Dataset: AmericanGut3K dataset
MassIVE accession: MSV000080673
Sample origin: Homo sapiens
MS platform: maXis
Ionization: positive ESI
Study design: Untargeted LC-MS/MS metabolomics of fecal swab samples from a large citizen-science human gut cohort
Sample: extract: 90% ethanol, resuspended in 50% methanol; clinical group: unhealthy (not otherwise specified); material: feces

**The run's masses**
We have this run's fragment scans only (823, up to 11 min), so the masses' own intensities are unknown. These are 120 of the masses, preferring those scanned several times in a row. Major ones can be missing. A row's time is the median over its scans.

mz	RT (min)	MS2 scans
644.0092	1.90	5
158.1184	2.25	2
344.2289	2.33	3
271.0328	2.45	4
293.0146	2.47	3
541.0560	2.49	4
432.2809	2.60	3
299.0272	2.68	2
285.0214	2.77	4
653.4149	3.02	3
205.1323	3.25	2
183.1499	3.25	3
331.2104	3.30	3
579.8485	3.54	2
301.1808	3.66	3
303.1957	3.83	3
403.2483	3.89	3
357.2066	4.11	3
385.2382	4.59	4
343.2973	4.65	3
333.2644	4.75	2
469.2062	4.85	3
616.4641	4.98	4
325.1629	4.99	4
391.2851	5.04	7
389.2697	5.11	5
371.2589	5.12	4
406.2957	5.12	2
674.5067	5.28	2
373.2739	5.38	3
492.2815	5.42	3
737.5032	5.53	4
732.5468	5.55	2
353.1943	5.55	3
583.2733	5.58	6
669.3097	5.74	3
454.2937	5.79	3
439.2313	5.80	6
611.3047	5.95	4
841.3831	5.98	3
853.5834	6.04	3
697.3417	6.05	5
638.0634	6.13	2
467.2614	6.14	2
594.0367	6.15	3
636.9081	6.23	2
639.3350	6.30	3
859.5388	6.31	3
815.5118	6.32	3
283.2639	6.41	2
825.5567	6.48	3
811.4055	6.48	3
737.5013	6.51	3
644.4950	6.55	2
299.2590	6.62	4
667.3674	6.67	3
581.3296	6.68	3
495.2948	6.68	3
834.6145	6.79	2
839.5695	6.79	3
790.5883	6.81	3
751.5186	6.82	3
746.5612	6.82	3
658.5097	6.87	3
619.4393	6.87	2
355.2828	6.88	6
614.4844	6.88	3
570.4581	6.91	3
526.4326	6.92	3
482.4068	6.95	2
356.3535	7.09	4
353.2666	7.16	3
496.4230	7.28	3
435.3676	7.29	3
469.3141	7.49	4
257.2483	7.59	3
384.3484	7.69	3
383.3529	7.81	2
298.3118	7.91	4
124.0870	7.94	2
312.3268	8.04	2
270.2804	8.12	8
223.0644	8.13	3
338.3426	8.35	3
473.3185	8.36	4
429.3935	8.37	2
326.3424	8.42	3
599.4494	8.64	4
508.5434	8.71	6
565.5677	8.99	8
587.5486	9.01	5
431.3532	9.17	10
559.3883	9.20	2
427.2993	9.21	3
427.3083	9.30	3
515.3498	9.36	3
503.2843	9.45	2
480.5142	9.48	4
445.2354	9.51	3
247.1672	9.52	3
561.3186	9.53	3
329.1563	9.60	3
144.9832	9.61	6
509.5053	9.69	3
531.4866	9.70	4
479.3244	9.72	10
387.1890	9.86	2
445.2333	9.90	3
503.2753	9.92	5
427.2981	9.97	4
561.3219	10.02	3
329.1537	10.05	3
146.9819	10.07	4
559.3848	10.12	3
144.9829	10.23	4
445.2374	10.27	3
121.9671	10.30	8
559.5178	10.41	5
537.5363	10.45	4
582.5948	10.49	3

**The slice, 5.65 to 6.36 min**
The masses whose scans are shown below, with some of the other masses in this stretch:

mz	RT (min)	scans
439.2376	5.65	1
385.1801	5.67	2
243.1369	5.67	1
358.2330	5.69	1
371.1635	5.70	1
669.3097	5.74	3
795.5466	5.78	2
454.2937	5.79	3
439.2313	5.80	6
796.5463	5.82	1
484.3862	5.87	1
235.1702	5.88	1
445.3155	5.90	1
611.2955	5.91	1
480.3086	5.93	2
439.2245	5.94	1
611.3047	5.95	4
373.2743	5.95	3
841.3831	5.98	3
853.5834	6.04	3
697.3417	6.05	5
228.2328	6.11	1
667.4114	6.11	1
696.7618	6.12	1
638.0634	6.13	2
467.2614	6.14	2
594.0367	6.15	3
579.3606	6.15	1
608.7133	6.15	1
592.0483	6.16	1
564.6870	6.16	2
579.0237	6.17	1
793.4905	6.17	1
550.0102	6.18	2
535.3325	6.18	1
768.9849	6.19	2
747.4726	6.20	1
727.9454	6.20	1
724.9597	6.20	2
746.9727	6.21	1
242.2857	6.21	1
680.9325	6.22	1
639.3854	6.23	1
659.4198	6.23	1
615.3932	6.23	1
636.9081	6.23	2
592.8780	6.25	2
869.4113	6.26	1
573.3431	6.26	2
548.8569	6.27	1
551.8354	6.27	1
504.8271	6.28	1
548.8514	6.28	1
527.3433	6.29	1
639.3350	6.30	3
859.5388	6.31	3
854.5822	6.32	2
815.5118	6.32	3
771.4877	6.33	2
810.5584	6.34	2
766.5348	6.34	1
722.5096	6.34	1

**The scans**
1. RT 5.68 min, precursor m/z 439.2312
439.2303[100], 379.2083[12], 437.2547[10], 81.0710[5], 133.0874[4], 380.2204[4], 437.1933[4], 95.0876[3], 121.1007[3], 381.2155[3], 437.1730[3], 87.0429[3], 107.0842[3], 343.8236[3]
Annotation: Composition C21H36NaO8+; not identified further. A better scan would help confirm this.

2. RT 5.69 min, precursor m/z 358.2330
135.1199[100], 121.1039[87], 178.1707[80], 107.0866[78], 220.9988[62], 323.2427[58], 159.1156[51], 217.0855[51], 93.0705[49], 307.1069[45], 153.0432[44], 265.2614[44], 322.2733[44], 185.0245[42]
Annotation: Ion formula probably C21H32N3S+. A better scan would help confirm this.

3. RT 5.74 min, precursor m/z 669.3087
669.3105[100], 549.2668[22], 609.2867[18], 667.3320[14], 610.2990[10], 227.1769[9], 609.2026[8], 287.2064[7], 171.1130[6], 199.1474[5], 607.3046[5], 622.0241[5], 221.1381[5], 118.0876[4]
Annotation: Ion formula probably C31H50NaO14+.
Annotated peaks:
199.1474 C15H19+
221.1381 C10H21O5+
607.3046 C30H48NaO11+ (loss of CH2O3)
609.2867 C29H46NaO12+ (loss of C2H4O2)
610.2990 C31H46O12+•
669.3105 precursor

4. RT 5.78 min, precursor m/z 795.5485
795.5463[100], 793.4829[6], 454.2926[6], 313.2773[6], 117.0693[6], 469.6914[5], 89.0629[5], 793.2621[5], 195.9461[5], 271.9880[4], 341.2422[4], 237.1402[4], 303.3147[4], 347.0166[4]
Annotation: Ion formula probably C39H80NaO14+. Another ion of the same compound would help confirm this.

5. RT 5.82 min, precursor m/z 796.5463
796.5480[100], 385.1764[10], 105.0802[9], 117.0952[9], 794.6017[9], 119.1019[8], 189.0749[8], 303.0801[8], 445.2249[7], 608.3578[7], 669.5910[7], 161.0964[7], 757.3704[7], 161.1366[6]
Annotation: Ion formula probably C42H80NNaO9P+. Another ion of the same compound would help confirm this.

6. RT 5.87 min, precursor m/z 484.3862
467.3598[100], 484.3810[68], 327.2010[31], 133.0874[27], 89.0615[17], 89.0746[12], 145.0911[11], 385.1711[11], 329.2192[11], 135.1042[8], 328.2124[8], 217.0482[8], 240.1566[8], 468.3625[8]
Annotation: Ion formula probably C24H54NO8+. A better scan would help confirm this.
Annotated peaks:
327.2010 C14H31O8+
467.3598 C24H51O8+ (loss of NH3)
484.3810 precursor

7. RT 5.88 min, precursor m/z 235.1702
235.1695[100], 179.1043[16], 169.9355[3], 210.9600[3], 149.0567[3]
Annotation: Composition C15H23O2+; not identified further. A better scan would help confirm this.

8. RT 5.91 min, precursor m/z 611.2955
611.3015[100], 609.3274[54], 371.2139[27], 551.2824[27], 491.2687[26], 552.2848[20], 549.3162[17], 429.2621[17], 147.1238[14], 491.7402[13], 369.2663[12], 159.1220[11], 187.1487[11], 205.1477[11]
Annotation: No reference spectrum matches. No confident formula. Fragments with one fitting formula: 147.1238 C5H15N4O+.

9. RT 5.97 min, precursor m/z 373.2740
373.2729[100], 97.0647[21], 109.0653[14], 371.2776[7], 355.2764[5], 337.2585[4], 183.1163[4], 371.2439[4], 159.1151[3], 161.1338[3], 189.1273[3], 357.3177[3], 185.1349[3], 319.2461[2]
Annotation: Composition C24H37O3+; not identified further.

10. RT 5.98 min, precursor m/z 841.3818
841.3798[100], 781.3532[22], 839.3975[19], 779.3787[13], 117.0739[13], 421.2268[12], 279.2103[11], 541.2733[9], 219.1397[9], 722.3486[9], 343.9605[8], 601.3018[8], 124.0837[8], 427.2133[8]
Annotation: Ion formula probably C41H54N8NaO10+. A better scan would help confirm this.
Annotated peaks:
279.2103 C21H27+
781.3532 C40H50N6NaO9+ (loss of CH4N2O)
841.3798 precursor

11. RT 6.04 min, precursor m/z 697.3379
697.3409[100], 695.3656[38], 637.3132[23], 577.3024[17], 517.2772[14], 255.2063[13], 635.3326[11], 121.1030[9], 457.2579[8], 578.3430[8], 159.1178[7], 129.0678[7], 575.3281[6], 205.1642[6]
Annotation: Ion formula probably C33H54NaO14+. A better scan would help confirm this.

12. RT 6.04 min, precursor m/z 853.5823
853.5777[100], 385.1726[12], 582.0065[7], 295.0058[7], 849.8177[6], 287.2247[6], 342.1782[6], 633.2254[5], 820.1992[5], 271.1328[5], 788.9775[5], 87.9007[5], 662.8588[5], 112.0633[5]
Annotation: Ion formula probably C42H86NaO15+. Another ion of the same compound would help confirm this.

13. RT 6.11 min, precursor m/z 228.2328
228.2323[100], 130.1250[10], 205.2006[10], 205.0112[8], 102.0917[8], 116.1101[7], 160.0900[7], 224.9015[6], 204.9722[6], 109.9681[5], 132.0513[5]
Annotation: Ion formula probably C14H30NO+. A better scan would help confirm this.

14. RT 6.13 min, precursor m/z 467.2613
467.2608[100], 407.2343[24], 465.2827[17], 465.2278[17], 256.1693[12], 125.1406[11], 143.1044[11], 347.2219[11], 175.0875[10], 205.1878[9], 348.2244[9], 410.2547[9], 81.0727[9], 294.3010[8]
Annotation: Ion formula probably C23H40NaO8+.

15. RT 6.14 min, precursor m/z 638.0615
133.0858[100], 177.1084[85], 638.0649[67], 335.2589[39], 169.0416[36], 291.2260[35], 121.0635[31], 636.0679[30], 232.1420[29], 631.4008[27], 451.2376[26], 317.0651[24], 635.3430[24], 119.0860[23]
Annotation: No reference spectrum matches. No confident formula. Fragments with one fitting formula: 119.0860 C9H11+.

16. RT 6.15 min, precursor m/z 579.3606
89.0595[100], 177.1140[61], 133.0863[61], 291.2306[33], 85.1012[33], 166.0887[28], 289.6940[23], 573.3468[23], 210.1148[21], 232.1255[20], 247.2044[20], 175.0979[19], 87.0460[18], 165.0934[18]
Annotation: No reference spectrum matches. No confident formula. Fragments with one fitting formula: 133.0863 C6H13O3+, 89.0595 C4H9O2+, 85.1012 C6H13+. Commonly read as 133.0863 (polyethylene glycol unit), 89.0595 (polyethylene glycol unit), though other structures fit.

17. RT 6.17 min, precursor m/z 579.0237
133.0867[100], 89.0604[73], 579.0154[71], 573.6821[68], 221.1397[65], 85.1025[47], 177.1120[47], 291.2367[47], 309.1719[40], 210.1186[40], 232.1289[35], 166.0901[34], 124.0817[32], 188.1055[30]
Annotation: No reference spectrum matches. No confident formula. Fragments with one fitting formula: 89.0604 C4H9O2+. Commonly read as 89.0604 (polyethylene glycol unit), though other structures fit.

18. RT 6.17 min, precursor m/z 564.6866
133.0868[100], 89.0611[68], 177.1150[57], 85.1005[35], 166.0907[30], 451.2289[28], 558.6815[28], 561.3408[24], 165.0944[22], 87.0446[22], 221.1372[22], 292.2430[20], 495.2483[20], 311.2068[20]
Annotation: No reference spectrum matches. No confident formula. Fragments with one fitting formula: 87.0446 C4H7O2+, 85.1005 C6H13+.

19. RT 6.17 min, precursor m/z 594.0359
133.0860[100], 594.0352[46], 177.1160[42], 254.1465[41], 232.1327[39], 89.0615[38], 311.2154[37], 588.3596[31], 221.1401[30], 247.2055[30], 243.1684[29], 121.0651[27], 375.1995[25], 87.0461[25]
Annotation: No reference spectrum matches. No confident formula. Fragments with one fitting formula: 133.0860 C6H13O3+, 121.0651 C8H9O+. Commonly read as 133.0860 (polyethylene glycol unit), though other structures fit.

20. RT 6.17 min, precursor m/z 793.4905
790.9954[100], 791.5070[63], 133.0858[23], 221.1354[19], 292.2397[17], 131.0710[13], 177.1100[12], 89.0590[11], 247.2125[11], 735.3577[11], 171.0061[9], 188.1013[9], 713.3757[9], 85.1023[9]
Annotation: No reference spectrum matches. No confident formula. Fragments with one fitting formula: 131.0710 C6H11O3+, 89.0590 C4H9O2+.

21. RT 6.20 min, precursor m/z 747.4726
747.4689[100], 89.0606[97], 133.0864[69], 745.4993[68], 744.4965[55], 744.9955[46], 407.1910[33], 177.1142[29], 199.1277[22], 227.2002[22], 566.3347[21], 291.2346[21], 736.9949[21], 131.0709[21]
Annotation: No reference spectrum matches. No confident formula. Fragments with one fitting formula: 133.0864 C6H13O3+, 131.0709 C6H11O3+. Commonly read as 133.0864 (polyethylene glycol unit), though other structures fit.

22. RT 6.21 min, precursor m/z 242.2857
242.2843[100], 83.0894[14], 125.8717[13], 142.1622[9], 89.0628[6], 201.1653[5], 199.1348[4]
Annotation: Ion formula probably C16H36N+. A better scan would help confirm this.

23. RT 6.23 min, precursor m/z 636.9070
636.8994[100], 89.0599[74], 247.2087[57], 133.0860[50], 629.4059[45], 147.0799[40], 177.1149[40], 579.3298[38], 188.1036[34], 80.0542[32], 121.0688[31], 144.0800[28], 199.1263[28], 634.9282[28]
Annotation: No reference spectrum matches. No confident formula. Fragments with one fitting formula: 144.0800 C10H10N+, 133.0860 C6H13O3+, 89.0599 C4H9O2+. Commonly read as 133.0860 (polyethylene glycol unit), 89.0599 (polyethylene glycol unit), though other structures fit.

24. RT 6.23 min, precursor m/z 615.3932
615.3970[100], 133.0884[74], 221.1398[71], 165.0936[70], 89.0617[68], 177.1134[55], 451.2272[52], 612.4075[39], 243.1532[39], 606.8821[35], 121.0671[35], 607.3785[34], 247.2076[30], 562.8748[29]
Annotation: Ion formula probably C29H59O13+. A better scan would help confirm this. Some main peaks are unassigned, so the spectrum may be mixed.

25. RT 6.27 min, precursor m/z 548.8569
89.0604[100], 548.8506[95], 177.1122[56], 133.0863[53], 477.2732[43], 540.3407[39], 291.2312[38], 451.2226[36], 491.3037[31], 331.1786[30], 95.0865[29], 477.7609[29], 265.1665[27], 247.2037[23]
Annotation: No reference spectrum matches. No confident formula. Fragments with one fitting formula: 133.0863 C6H13O3+, 89.0604 C4H9O2+. Commonly read as 133.0863 (polyethylene glycol unit), 89.0604 (polyethylene glycol unit), though other structures fit.

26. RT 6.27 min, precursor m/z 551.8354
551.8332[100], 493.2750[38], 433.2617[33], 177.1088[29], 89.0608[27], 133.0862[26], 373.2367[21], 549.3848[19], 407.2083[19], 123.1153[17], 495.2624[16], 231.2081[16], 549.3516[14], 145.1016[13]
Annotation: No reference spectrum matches. No confident formula. Fragments with one fitting formula: 145.1016 C11H13+, 133.0862 C6H13O3+. Commonly read as 133.0862 (polyethylene glycol unit), though other structures fit.

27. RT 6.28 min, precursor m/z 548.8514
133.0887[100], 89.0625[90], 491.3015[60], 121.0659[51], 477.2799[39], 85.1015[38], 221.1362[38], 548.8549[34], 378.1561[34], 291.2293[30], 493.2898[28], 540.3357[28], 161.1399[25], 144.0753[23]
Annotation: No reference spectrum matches. No confident formula. Fragments with one fitting formula: 161.1399 C6H17N4O+, 85.1015 C6H13+.

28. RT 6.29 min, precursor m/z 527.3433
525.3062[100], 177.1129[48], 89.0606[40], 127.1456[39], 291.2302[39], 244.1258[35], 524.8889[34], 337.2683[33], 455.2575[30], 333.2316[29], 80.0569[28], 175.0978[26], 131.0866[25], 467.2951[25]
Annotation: Ion formula probably C25H51O11+. A better scan would help confirm this. Some main peaks are unassigned, so the spectrum may be mixed.

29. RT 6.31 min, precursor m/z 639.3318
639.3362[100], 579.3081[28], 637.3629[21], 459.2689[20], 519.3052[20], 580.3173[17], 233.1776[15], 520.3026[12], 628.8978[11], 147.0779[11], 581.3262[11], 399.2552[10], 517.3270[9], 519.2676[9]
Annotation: Ion formula probably C31H52NaO12+. A better scan would help confirm this.

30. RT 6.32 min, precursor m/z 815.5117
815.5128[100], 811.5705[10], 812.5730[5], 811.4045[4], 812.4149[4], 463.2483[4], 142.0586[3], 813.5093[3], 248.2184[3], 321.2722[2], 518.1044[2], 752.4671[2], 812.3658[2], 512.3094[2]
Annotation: Ion formula probably C41H76NaO14+. Another ion of the same compound would help confirm this.

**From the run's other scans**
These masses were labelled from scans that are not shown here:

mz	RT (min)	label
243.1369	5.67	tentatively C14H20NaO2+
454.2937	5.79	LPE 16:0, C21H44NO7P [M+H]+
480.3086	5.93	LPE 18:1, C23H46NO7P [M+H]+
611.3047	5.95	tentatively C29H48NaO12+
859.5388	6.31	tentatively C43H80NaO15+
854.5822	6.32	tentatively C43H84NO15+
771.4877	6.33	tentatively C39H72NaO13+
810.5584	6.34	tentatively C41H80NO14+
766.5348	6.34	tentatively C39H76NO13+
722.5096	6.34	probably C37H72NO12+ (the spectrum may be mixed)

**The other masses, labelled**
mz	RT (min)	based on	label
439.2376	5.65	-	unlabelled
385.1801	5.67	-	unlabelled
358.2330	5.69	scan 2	tentatively C21H32N3S+
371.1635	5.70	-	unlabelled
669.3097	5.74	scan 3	tentatively C31H50NaO14+
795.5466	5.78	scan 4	tentatively C39H80NaO14+
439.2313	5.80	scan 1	probably C21H36NaO8+
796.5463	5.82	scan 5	tentatively C42H80NNaO9P+
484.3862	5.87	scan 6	tentatively C24H54NO8+
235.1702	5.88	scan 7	probably C15H23O2+
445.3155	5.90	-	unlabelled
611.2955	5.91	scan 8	unlabelled
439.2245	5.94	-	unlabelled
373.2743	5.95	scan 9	probably C24H37O3+
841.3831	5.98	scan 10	tentatively C41H54N8NaO10+
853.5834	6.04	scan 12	tentatively C42H86NaO15+
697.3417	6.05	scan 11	tentatively C33H54NaO14+
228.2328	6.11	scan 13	tentatively C14H30NO+
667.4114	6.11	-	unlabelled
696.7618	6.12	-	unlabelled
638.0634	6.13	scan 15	unlabelled
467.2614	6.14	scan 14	tentatively C23H40NaO8+
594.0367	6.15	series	likely an ethoxylated polymer, in a series 44.026 Da apart in neutral mass
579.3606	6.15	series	likely an ethoxylated polymer, in a series 44.026 Da apart in neutral mass
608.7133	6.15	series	likely an ethoxylated polymer, in a series 44.026 Da apart in neutral mass
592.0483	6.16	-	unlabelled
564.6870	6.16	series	likely an ethoxylated polymer, in a series 44.026 Da apart in neutral mass
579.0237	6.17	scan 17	unlabelled
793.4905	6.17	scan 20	unlabelled
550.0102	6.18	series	likely an ethoxylated polymer, in a series 44.026 Da apart in neutral mass
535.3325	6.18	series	likely an ethoxylated polymer, in a series 44.026 Da apart in neutral mass
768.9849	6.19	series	likely an ethoxylated polymer, in a series 44.026 Da apart in neutral mass
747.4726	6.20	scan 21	unlabelled
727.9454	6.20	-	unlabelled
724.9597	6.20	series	likely an ethoxylated polymer, in a series 44.026 Da apart in neutral mass
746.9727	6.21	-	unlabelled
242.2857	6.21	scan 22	tentatively C16H36N+
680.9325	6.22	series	likely an ethoxylated polymer, in a series 44.026 Da apart in neutral mass
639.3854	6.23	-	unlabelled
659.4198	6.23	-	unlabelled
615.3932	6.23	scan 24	tentatively C29H59O13+ (the spectrum may be mixed)
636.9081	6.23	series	likely an ethoxylated polymer, in a series 44.026 Da apart in neutral mass
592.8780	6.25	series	likely an ethoxylated polymer, in a series 44.026 Da apart in neutral mass
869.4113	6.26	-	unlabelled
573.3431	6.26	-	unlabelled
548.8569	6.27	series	likely an ethoxylated polymer, in a series 44.026 Da apart in neutral mass
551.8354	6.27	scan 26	unlabelled
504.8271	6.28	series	likely an ethoxylated polymer, in a series 44.026 Da apart in neutral mass
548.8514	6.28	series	likely an ethoxylated polymer, in a series 44.026 Da apart in neutral mass
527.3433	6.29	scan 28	tentatively C25H51O11+ (the spectrum may be mixed)
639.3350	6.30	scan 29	tentatively C31H52NaO12+
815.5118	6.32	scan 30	tentatively C41H76NaO14+